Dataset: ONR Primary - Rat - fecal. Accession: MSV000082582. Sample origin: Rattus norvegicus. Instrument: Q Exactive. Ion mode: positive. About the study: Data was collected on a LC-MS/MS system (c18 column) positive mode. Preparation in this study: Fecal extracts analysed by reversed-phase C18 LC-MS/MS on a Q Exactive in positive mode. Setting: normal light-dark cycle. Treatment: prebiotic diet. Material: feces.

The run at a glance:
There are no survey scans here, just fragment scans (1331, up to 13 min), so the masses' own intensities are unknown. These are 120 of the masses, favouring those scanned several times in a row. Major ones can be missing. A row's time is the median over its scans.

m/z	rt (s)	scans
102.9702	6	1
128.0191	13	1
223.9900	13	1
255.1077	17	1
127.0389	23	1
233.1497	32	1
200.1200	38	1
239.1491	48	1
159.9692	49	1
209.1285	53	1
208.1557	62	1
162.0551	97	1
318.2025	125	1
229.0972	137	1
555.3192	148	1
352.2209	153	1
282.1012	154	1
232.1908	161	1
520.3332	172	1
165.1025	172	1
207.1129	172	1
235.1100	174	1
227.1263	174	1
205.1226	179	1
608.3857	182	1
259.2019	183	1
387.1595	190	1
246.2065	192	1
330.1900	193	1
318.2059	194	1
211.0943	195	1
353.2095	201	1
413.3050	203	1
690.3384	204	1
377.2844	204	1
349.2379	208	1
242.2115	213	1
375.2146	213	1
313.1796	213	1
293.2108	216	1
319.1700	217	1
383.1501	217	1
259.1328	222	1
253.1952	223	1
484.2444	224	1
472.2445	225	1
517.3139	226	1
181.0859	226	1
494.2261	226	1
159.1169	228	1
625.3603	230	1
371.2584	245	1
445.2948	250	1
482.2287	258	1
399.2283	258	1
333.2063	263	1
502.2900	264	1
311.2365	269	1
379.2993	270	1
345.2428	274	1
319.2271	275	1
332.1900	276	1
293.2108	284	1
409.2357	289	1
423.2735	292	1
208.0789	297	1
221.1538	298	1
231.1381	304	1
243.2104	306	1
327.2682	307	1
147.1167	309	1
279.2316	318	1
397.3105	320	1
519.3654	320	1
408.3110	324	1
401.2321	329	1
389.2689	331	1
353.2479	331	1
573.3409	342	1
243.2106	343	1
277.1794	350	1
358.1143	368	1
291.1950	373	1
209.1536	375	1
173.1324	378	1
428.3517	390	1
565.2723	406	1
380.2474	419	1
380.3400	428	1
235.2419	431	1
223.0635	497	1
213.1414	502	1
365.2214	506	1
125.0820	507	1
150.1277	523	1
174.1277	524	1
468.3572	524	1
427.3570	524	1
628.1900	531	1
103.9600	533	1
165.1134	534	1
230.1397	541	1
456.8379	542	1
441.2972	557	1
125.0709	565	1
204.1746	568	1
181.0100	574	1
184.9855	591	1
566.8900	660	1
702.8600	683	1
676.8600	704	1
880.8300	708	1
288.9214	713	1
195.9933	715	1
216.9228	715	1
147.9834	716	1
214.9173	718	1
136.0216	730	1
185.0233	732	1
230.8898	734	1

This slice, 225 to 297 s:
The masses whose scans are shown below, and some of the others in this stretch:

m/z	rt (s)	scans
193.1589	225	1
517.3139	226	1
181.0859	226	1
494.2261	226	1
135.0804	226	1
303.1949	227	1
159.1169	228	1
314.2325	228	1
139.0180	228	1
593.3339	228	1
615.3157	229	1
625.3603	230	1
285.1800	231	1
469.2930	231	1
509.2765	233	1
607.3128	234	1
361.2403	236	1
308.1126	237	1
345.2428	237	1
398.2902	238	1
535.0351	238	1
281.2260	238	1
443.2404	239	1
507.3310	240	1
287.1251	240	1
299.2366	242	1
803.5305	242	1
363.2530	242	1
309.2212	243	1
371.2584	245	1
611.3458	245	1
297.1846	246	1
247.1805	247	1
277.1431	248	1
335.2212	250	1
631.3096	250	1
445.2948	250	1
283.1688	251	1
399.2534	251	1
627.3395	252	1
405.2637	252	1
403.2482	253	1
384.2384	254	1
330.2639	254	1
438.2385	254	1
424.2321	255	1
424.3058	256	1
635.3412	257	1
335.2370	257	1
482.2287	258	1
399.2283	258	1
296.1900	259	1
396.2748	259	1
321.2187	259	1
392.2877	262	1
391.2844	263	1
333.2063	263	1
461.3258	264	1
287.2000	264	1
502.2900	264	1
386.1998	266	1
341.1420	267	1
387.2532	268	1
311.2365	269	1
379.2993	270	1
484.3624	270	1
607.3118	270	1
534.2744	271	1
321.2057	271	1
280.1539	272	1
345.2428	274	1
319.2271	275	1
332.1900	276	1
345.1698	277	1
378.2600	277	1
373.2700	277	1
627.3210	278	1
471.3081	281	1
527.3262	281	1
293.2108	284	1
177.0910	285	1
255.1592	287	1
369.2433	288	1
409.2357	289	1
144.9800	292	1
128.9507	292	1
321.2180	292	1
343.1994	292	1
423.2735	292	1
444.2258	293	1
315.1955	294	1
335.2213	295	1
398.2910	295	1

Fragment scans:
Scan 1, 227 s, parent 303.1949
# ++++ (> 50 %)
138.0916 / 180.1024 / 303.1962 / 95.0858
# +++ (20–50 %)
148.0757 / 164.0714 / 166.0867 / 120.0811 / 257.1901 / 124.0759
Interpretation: Losses from the precursor: CH2O2 to 257.1901. By mass alone: 138.0916 C8H12NO+, 124.0759 C7H10NO+, 95.0858 C7H11+.

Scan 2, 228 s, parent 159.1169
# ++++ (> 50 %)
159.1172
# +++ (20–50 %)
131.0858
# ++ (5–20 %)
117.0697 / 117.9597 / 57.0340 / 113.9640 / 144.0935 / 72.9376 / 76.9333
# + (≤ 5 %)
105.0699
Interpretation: Composition C12H15+; not identified further. A better scan would help confirm this.

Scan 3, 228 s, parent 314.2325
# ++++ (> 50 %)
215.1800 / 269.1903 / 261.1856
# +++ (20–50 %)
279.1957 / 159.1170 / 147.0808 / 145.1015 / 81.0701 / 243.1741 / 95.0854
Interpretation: Ion C17H32NO4+, likely [M+NH4]+ of C17H28O4; structure open.
Peak assignments: 81.0701 = C6H9+ | 95.0854 = C7H11+ | 145.1015 = C11H13+ | 147.0808 = C10H11O+ | 159.1170 = C12H15+ | 215.1800 = C16H23+ | 243.1741 = C17H23O+ | 261.1856 = C17H25O2+ | 279.1957 = C17H27O3+

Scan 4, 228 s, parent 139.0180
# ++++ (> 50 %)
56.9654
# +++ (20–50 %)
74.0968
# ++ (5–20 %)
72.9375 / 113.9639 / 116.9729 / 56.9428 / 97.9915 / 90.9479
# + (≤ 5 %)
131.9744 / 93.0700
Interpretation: Reads as inorganic or metal-containing ion.

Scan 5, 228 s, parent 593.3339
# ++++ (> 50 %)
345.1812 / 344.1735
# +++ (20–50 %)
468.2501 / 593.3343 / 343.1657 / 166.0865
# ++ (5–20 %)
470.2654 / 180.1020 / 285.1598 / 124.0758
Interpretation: [M+H]+ of C33H44N4O6; best candidate, uncertain: Urobilinogen, CCC1=C(C)C(Cc2[nH]c(Cc3[nH]c(CC4NC(=O)C(C)=C4CC)c(C)c3CCC(=O)O)c(CCC(=O)O)c2C)NC1=O. Class: Tetrapyrroles and derivatives.
Chance of each structure for C33H44N4O6 [M+H]+: Urobilinogen, CCC1=C(C)C(Cc2[nH]c(Cc3[nH]c(CC4NC(=O)C(C)=C4CC)c(C)c3CCC(=O)O)c(CCC(=O)O)c2C)NC1=O 0.53 | other 0.47
Peak assignments: 124.0758 = C7H10NO+ | 166.0865 = C9H12NO2+ | 180.1020 = C10H14NO2+ | 285.1598 = C17H21N2O2+ | 343.1657 = C19H23N2O4+ | 344.1735 = C19H24N2O4+• | 345.1812 = C19H25N2O4+ | 468.2501 = C26H34N3O5+ | 470.2654 = C26H36N3O5+ | 593.3343 = C33H45N4O6+ (precursor)

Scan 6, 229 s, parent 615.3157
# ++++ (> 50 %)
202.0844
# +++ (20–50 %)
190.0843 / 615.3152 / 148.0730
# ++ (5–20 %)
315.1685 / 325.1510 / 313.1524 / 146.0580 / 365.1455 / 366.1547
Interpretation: Appears at about the same time as scan 5, and the two masses fit one molecule, C33H44N4O6, as [M+H]+ there and [M+Na]+ here. [M+Na]+ of C33H44N4O6; best candidate, uncertain: Urobilinogen, CCC1=C(C)C(Cc2[nH]c(Cc3[nH]c(CC4NC(=O)C(C)=C4CC)c(C)c3CCC(=O)O)c(CCC(=O)O)c2C)NC1=O. Class: Tetrapyrroles and derivatives.
Chance of each structure for C33H44N4O6 [M+Na]+: Urobilinogen, CCC1=C(C)C(Cc2[nH]c(Cc3[nH]c(CC4NC(=O)C(C)=C4CC)c(C)c3CCC(=O)O)c(CCC(=O)O)c2C)NC1=O 0.68 | CCC1=C(C)C(Cc2[nH]c(Cc3[nH]c(CC4NC(=O)C(CC)=C4C)c(C)c3CCC(=O)O)c(CCC(=O)O)c2C)NC1=O 0.08 | other 0.24
Peak assignments: 146.0580 = C7H9NNaO+ | 148.0730 = C7H11NNaO+ | 190.0843 = C9H13NNaO2+ | 202.0844 = C10H13NNaO2+ | 315.1685 = C16H24N2NaO3+ | 325.1510 = C14H21N4O5+ | 365.1455 = C16H21N4O6+ | 615.3152 = C33H44N4NaO6+ (precursor)

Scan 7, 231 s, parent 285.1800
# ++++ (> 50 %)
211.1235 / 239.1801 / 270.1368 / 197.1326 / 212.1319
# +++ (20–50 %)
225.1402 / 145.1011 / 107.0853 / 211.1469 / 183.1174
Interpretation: By mass alone: 107.0853 C8H11+.

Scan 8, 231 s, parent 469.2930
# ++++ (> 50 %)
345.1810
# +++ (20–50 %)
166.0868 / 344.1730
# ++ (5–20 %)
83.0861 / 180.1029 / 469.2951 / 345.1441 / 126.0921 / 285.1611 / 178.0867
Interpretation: Tentative composition C27H42NaO5+. Another ion of the same compound would help confirm this. Much of the strong signal is not assigned to this ion.

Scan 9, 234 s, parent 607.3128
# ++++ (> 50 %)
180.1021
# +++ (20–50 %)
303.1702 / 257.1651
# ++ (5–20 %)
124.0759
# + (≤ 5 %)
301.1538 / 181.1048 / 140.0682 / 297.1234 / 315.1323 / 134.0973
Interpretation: Tentative composition C33H43N4O7+. Class: Tetrapyrroles and derivatives.
Peak assignments: 124.0759 = C7H10NO+ | 180.1021 = C10H14NO2+ | 257.1651 = C16H21N2O+ | 301.1538 = C17H21N2O3+ | 303.1702 = C17H23N2O3+

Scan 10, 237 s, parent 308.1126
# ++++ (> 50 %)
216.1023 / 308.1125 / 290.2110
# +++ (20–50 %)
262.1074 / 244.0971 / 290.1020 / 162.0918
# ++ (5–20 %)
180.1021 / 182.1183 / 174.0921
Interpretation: Ion C15H18NO6+, likely [M+H]+ of C15H17NO6; structure open.
Peak assignments: 162.0918 = C10H12NO+ | 174.0921 = C11H12NO+ | 180.1021 = C10H14NO2+ | 216.1023 = C13H14NO2+ | 244.0971 = C14H14NO3+ | 262.1074 = C14H16NO4+ | 290.1020 = C15H16NO5+ | 308.1125 = C15H18NO6+ (precursor)

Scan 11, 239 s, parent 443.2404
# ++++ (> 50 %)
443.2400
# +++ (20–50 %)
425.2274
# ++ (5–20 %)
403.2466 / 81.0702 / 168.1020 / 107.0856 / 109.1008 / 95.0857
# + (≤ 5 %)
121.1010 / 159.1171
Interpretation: Ion C24H36NaO6+, likely [M+Na]+ of C24H36O6; structure open.
Peak assignments: 81.0702 = C6H9+ | 95.0857 = C7H11+ | 107.0856 = C8H11+ | 109.1008 = C8H13+ | 121.1010 = C9H13+ | 159.1171 = C12H15+ | 443.2400 = C24H36NaO6+ (precursor)

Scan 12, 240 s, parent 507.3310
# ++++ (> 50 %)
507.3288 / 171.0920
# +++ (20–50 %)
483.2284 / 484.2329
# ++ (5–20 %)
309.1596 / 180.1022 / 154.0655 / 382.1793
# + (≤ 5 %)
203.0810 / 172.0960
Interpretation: By mass alone: 171.0920 C11H11N2+.

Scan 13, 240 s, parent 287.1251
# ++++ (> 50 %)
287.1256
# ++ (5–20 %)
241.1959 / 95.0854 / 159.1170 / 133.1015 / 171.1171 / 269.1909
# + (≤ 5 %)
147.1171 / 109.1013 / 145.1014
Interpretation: Ion C15H20NaO4+, likely [M+Na]+ of C15H20O4; structure open.
Peak assignments: 95.0854 = C7H11+ | 109.1013 = C8H13+ | 133.1015 = C10H13+ | 145.1014 = C11H13+ | 147.1171 = C11H15+ | 159.1170 = C12H15+ | 171.1171 = C13H15+ | 287.1256 = C15H20NaO4+ (precursor)

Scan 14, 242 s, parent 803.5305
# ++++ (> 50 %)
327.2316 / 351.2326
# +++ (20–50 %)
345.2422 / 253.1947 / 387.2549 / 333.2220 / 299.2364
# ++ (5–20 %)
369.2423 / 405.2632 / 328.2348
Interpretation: No confident match or formula.

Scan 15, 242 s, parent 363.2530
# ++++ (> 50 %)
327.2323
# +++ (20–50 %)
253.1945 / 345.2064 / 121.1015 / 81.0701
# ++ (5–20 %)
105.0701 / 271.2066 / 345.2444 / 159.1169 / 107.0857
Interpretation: Ion C22H35O4+, likely [M+H]+ of C22H34O4; structure open. Class: Steroids and steroid derivatives.
Peak assignments: 81.0701 = C6H9+ | 105.0701 = C8H9+ | 107.0857 = C8H11+ | 121.1015 = C9H13+ | 159.1169 = C12H15+ | 253.1945 = C19H25+ | 271.2066 = C19H27O+ | 327.2323 = C22H31O2+ | 345.2444 = C22H33O3+

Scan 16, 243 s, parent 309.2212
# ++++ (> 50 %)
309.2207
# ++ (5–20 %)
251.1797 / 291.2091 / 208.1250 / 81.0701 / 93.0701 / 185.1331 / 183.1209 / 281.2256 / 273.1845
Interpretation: Tentative composition C22H29O+.
Chance of each structure: Medrysone, CC(=O)C1CCC2C3CC(C)C4=CC(=O)CCC4(C)C3C(O)CC12C as [M+H-2H2O]+ 0.09 | C#CCC12CCCC=C1C(C)CC1C2=CCC2(C)C(=O)CCC12 as [M+H]+ 0.03 | other 0.88
Peak assignments: 81.0701 = C6H9+ | 93.0701 = C7H9+ | 185.1331 = C14H17+ | 208.1250 = C16H16+• | 251.1797 = C19H23+ | 281.2256 = C21H29+ | 309.2207 = C22H29O+ (precursor)

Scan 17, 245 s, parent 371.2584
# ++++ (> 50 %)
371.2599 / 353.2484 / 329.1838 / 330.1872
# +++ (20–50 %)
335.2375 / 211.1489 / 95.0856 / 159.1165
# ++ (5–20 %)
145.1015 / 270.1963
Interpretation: Ion C24H35O3+, likely [M+H-2H2O]+ of C24H38O5; structure open. Class: Steroids and steroid derivatives.
Chance of each structure for C24H38O5 [M+H-2H2O]+: CC(CCC(=O)O)C1CCC2C3C(=CC(O)C12C)C1(C)CCC(O)CC1CC3O 0.11 | CC(CCC(=O)O)C1CCC2C3C(=O)C(O)C4CC(O)CCC4(C)C3CCC12C 0.07 | other 0.82
Peak assignments: 95.0856 = C7H11+ | 145.1015 = C11H13+ | 159.1165 = C12H15+ | 211.1489 = C16H19+ | 335.2375 = C24H31O+ | 353.2484 = C24H33O2+ | 371.2599 = C24H35O3+ (precursor)

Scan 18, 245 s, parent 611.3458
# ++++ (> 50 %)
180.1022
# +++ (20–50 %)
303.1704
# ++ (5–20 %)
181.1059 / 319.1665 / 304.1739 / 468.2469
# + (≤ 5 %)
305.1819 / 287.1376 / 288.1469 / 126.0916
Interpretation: Ion C33H47N4O7+, likely [M+H]+ of C33H46N4O7; structure open. A better scan would help confirm this.
Peak assignments: 126.0916 = C7H12NO+ | 180.1022 = C10H14NO2+ | 303.1704 = C17H23N2O3+ | 305.1819 = C12H25N4O5+ | 319.1665 = C17H23N2O4+

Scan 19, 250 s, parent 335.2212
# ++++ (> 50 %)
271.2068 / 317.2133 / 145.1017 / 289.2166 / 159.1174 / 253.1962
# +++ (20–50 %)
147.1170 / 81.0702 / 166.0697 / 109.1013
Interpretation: Ion C20H31O4+, likely [M+H]+ of C20H30O4; structure open.
Chance of each structure for C20H30O4 [M+H]+: CC(C)C1(O)C=C2C(=O)CC3C(C)(C(=O)O)CCCC3(C)C2CC1 0.06 | C=CC1(C)CC(O)C2(CCC3C(C)(C(=O)O)CCCC3(C)C2=O)C1 0.05 | 9,13-Epidioxy-8(14)-abieten-18-oic acid, CC(C)C12C=C3CCC4C(C)(C(=O)O)CCCC4(C)C3(CC1)OO2 0.05 | C=C1C2CCC3(CCC4C(C)(C(=O)O)CCCC4(C)C3(O)C2)C1O 0.03 | CC(C)C1=CC23CCC4C(C)(C(=O)O)CCCC4(C)C2CC1OO3 0.03 | other 0.78
Peak assignments: 81.0702 = C6H9+ | 109.1013 = C8H13+ | 145.1017 = C11H13+ | 147.1170 = C11H15+ | 159.1174 = C12H15+ | 253.1962 = C19H25+ | 271.2068 = C19H27O+ | 289.2166 = C19H29O2+

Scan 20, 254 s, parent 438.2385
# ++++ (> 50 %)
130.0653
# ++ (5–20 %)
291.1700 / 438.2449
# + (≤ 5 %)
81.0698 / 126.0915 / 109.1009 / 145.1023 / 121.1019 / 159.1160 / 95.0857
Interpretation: Ion C25H32N3O4+, likely [M+H]+ of C25H31N3O4; structure open.
Peak assignments: 81.0698 = C6H9+ | 109.1009 = C8H13+ | 126.0915 = C7H12NO+ | 130.0653 = C9H8N+ | 291.1700 = C16H23N2O3+

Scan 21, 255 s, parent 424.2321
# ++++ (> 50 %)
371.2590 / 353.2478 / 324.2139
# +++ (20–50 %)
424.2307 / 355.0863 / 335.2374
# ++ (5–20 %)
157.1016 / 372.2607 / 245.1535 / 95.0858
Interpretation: By mass alone: 157.1016 C12H13+, 95.0858 C7H11+.

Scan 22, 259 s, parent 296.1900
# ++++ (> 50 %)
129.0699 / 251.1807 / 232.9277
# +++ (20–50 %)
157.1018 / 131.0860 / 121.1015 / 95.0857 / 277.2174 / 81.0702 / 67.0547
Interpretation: By mass alone: 131.0860 C10H11+, 121.1015 C9H13+, 95.0857 C7H11+, 81.0702 C6H9+, 67.0547 C5H7+.

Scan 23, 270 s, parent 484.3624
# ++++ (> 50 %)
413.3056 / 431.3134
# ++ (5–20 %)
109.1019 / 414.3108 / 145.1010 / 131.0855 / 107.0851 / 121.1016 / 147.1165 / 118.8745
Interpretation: Ion C27H50NO6+, likely [M+NH4]+ of C27H46O6; structure open. Class: Steroids and steroid derivatives.
Chance of each structure for C27H46O6 [M+NH4]+: CC(CCC(O)C(C)C(=O)O)C1CCC2C3C(O)CC4CC(O)CCC4(C)C3CC(O)C12C 0.17 | CC(CCCC(C)(O)C(=O)O)C1CCC2C3C(O)CC4CC(O)CCC4(C)C3CC(O)C12C 0.09 | CC(CCCC(C)C1CCC2C3C(O)CC4CC(O)C(O)CC4(C)C3CC(O)C12C)C(=O)O 0.05 | CC(CC(O)CC(C)C1CCC2C3C(O)CC4CC(O)CCC4(C)C3CC(O)C12C)C(=O)O 0.04 | CC(CCC(O)C(C)C(=O)O)C1C(O)CC2C3C(O)CC4CC(O)CCC4(C)C3CCC21C 0.03 | other 0.62
Peak assignments: 107.0851 = C8H11+ | 109.1019 = C8H13+ | 121.1016 = C9H13+ | 131.0855 = C10H11+ | 145.1010 = C11H13+ | 147.1165 = C11H15+ | 413.3056 = C27H41O3+

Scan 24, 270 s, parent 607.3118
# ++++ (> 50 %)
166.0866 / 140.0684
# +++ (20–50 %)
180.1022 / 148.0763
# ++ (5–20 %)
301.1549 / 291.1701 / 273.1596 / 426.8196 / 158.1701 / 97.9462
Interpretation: Ion C33H43N4O7+, likely [M+H]+ of C33H42N4O7; structure open. Class: Tetrapyrroles and derivatives. A better scan would help confirm this.
Peak assignments: 148.0763 = C9H10NO+ | 166.0866 = C9H12NO2+ | 180.1022 = C10H14NO2+ | 273.1596 = C16H21N2O2+ | 291.1701 = C16H23N2O3+ | 301.1549 = C17H21N2O3+

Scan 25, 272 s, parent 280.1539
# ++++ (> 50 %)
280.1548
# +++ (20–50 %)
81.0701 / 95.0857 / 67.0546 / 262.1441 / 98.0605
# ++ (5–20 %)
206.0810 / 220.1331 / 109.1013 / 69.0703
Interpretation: Tentative composition C15H22NO4+. A better scan would help confirm this.
Peak assignments: 67.0546 = C5H7+ | 69.0703 = C5H9+ | 81.0701 = C6H9+ | 95.0857 = C7H11+ | 98.0605 = C5H8NO+ | 109.1013 = C8H13+ | 206.0810 = C11H12NO3+ | 220.1331 = C13H18NO2+ | 262.1441 = C15H20NO3+ | 280.1548 = C15H22NO4+ (precursor)

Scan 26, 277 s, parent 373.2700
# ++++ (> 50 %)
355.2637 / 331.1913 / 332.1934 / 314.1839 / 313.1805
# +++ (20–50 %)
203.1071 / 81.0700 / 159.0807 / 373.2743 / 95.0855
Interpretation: By mass alone: 95.0855 C7H11+, 81.0700 C6H9+.

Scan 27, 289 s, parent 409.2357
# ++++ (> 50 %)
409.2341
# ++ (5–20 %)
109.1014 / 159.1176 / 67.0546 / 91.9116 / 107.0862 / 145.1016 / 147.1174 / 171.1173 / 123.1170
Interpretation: Ion C24H34NaO4+, likely [M+Na]+ of C24H34O4; structure open.
Chance of each structure for C24H34O4 [M+Na]+: Bufalin, CC12CCC(O)CC1CCC1C2CCC2(C)C(c3ccc(=O)oc3)CCC12O 0.33 | 1alpha,3beta-Dihydroxychola-5,16,22-trien-24-oic Acid, CC(C=CC(=O)O)C1=CCC2C3CC=C4CC(O)CC(O)C4(C)C3CCC12C 0.04 | other 0.63
Peak assignments: 67.0546 = C5H7+ | 107.0862 = C8H11+ | 109.1014 = C8H13+ | 123.1170 = C9H15+ | 145.1016 = C11H13+ | 147.1174 = C11H15+ | 159.1176 = C12H15+ | 171.1173 = C13H15+ | 409.2341 = C24H34NaO4+ (precursor)

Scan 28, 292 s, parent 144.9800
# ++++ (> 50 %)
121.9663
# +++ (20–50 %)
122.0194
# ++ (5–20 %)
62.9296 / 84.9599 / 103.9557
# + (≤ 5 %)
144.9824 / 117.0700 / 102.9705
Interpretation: Reads as inorganic or metal-containing ion.

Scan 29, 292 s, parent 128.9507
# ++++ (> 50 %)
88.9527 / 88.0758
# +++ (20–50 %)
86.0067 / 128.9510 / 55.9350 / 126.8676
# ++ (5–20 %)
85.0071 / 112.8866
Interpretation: Likely iron adduct ion: FeC2H3NO2+. A better scan would help confirm this.

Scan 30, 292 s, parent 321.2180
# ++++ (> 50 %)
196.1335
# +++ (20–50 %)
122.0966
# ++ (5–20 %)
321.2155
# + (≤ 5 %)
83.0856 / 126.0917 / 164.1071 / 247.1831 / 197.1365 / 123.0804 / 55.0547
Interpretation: Ion C18H29N2O3+, likely [M+H]+ of C18H28N2O3; structure open.
Peak assignments: 83.0856 = C6H11+ | 122.0966 = C8H12N+ | 196.1335 = C11H18NO2+ | 321.2155 = C18H29N2O3+ (precursor)

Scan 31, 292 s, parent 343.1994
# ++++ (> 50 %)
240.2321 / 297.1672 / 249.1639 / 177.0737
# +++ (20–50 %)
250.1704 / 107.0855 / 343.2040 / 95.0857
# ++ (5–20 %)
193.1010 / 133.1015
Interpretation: Comes out with scan 30, and the two masses fit one molecule, C18H28N2O3, as [M+H]+ there and [M+Na]+ here. The ion is then C18H28N2NaO3+.

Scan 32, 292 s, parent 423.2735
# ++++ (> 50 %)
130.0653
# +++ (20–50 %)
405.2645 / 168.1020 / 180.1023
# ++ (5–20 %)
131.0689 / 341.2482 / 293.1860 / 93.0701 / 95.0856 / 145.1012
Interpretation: Composition C24H39O6+; not identified further. A better scan would help confirm this. Much of the strong signal is not assigned to this ion.

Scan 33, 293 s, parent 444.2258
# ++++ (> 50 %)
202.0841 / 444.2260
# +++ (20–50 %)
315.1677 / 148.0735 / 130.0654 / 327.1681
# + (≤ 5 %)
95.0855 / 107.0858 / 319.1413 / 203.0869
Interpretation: Tentative composition C25H31N3NaO3+. Class: Indoles and derivatives.
Peak assignments: 95.0855 = C7H11+ | 130.0654 = C9H8N+ | 148.0735 = C7H11NNaO+ | 202.0841 = C10H13NNaO2+ | 315.1677 = C16H24N2NaO3+ | 327.1681 = C17H24N2NaO3+ | 444.2260 = C25H31N3NaO3+ (precursor)

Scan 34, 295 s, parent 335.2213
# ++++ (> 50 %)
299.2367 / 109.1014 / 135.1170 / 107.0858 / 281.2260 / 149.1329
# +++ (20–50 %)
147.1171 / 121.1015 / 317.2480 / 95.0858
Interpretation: Tentative composition C20H31O4+.
Peak assignments: 95.0858 = C7H11+ | 107.0858 = C8H11+ | 109.1014 = C8H13+ | 121.1015 = C9H13+ | 135.1170 = C10H15+ | 147.1171 = C11H15+ | 149.1329 = C11H17+

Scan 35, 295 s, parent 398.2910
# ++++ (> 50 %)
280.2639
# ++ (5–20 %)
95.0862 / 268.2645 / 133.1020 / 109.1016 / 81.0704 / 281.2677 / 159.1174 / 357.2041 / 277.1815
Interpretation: By mass alone: 159.1174 C12H15+, 133.1020 C10H13+, 109.1016 C8H13+, 95.0862 C7H11+, 81.0704 C6H9+. Ranked ion formulas (unconfirmed): C22H40NO5+, score 0.40.

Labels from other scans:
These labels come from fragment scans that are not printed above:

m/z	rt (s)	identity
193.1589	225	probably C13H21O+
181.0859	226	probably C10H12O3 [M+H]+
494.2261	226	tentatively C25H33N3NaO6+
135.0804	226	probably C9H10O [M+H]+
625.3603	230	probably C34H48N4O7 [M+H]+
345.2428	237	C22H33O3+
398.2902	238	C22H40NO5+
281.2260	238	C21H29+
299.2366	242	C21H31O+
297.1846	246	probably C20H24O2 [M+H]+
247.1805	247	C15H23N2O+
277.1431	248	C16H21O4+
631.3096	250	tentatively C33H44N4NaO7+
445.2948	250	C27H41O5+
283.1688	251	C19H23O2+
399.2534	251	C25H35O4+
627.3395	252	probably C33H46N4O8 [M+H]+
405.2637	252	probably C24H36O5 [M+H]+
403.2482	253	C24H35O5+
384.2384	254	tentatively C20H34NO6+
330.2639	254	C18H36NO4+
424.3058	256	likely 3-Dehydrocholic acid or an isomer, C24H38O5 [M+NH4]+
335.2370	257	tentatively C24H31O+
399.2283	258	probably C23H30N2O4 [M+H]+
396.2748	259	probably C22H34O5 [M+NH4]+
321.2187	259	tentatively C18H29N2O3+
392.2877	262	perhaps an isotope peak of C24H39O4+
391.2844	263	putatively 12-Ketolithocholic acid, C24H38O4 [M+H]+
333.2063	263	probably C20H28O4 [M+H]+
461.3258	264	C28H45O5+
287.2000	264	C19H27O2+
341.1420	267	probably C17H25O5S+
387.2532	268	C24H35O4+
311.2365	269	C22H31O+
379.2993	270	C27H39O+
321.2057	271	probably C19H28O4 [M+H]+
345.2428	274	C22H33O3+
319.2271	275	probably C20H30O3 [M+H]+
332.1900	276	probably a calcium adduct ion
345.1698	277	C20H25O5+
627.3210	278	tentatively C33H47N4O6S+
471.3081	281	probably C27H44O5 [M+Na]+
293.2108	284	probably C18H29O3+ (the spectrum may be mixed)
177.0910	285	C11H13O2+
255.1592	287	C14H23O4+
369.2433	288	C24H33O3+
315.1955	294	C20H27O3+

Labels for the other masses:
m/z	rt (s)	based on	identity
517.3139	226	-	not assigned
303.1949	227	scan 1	not assigned
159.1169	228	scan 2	probably C12H15+
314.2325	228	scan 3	probably C17H28O4 [M+NH4]+
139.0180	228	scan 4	probably an inorganic or metal-containing ion
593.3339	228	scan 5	tentatively Urobilinogen, C33H44N4O6 [M+H]+
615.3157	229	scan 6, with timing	probably [M+Na]+ of the molecule that gives 593.3339 (tentatively Urobilinogen)
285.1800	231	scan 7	not assigned
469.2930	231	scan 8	tentatively C27H42NaO5+ (the spectrum may be mixed)
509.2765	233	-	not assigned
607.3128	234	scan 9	tentatively C33H43N4O7+
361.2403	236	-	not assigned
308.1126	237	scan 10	probably C15H17NO6 [M+H]+
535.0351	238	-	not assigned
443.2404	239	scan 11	probably C24H36O6 [M+Na]+
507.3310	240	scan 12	not assigned
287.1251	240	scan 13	probably C15H20O4 [M+Na]+
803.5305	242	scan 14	not assigned
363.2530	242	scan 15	probably C22H34O4 [M+H]+
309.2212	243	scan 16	tentatively C22H29O+
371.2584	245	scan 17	probably C24H38O5 [M+H-2H2O]+
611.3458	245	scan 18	probably C33H46N4O7 [M+H]+
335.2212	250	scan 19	probably C20H30O4 [M+H]+
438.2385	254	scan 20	probably C25H31N3O4 [M+H]+
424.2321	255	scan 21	not assigned
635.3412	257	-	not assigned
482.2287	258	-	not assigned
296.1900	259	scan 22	not assigned
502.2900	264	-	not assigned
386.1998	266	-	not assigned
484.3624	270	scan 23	probably C27H46O6 [M+NH4]+
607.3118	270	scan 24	probably C33H42N4O7 [M+H]+
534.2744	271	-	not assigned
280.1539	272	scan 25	tentatively C15H22NO4+
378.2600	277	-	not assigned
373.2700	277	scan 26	not assigned
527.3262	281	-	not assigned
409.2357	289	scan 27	probably C24H34O4 [M+Na]+
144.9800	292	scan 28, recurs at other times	probably an inorganic or metal-containing ion (perhaps background, or a peak's tail)
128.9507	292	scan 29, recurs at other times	probably an iron adduct ion (perhaps background, or a peak's tail)
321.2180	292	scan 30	probably C18H28N2O3 [M+H]+
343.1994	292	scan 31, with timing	probably [M+Na]+ of the molecule that gives 321.2180 (C18H28N2O3)
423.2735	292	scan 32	probably C24H39O6+ (the spectrum may be mixed)
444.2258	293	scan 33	tentatively C25H31N3NaO3+
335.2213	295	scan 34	tentatively C20H31O4+
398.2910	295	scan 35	not assigned

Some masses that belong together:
- At 228 s, 2 masses probably come from one molecule, tentatively Urobilinogen (C33H44N4O6): 593.3339 [M+H]+ and 615.3157 [M+Na]+.
- At 292 s, 2 masses probably come from one molecule, C18H28N2O3: 321.2180 [M+H]+ and 343.1994 [M+Na]+.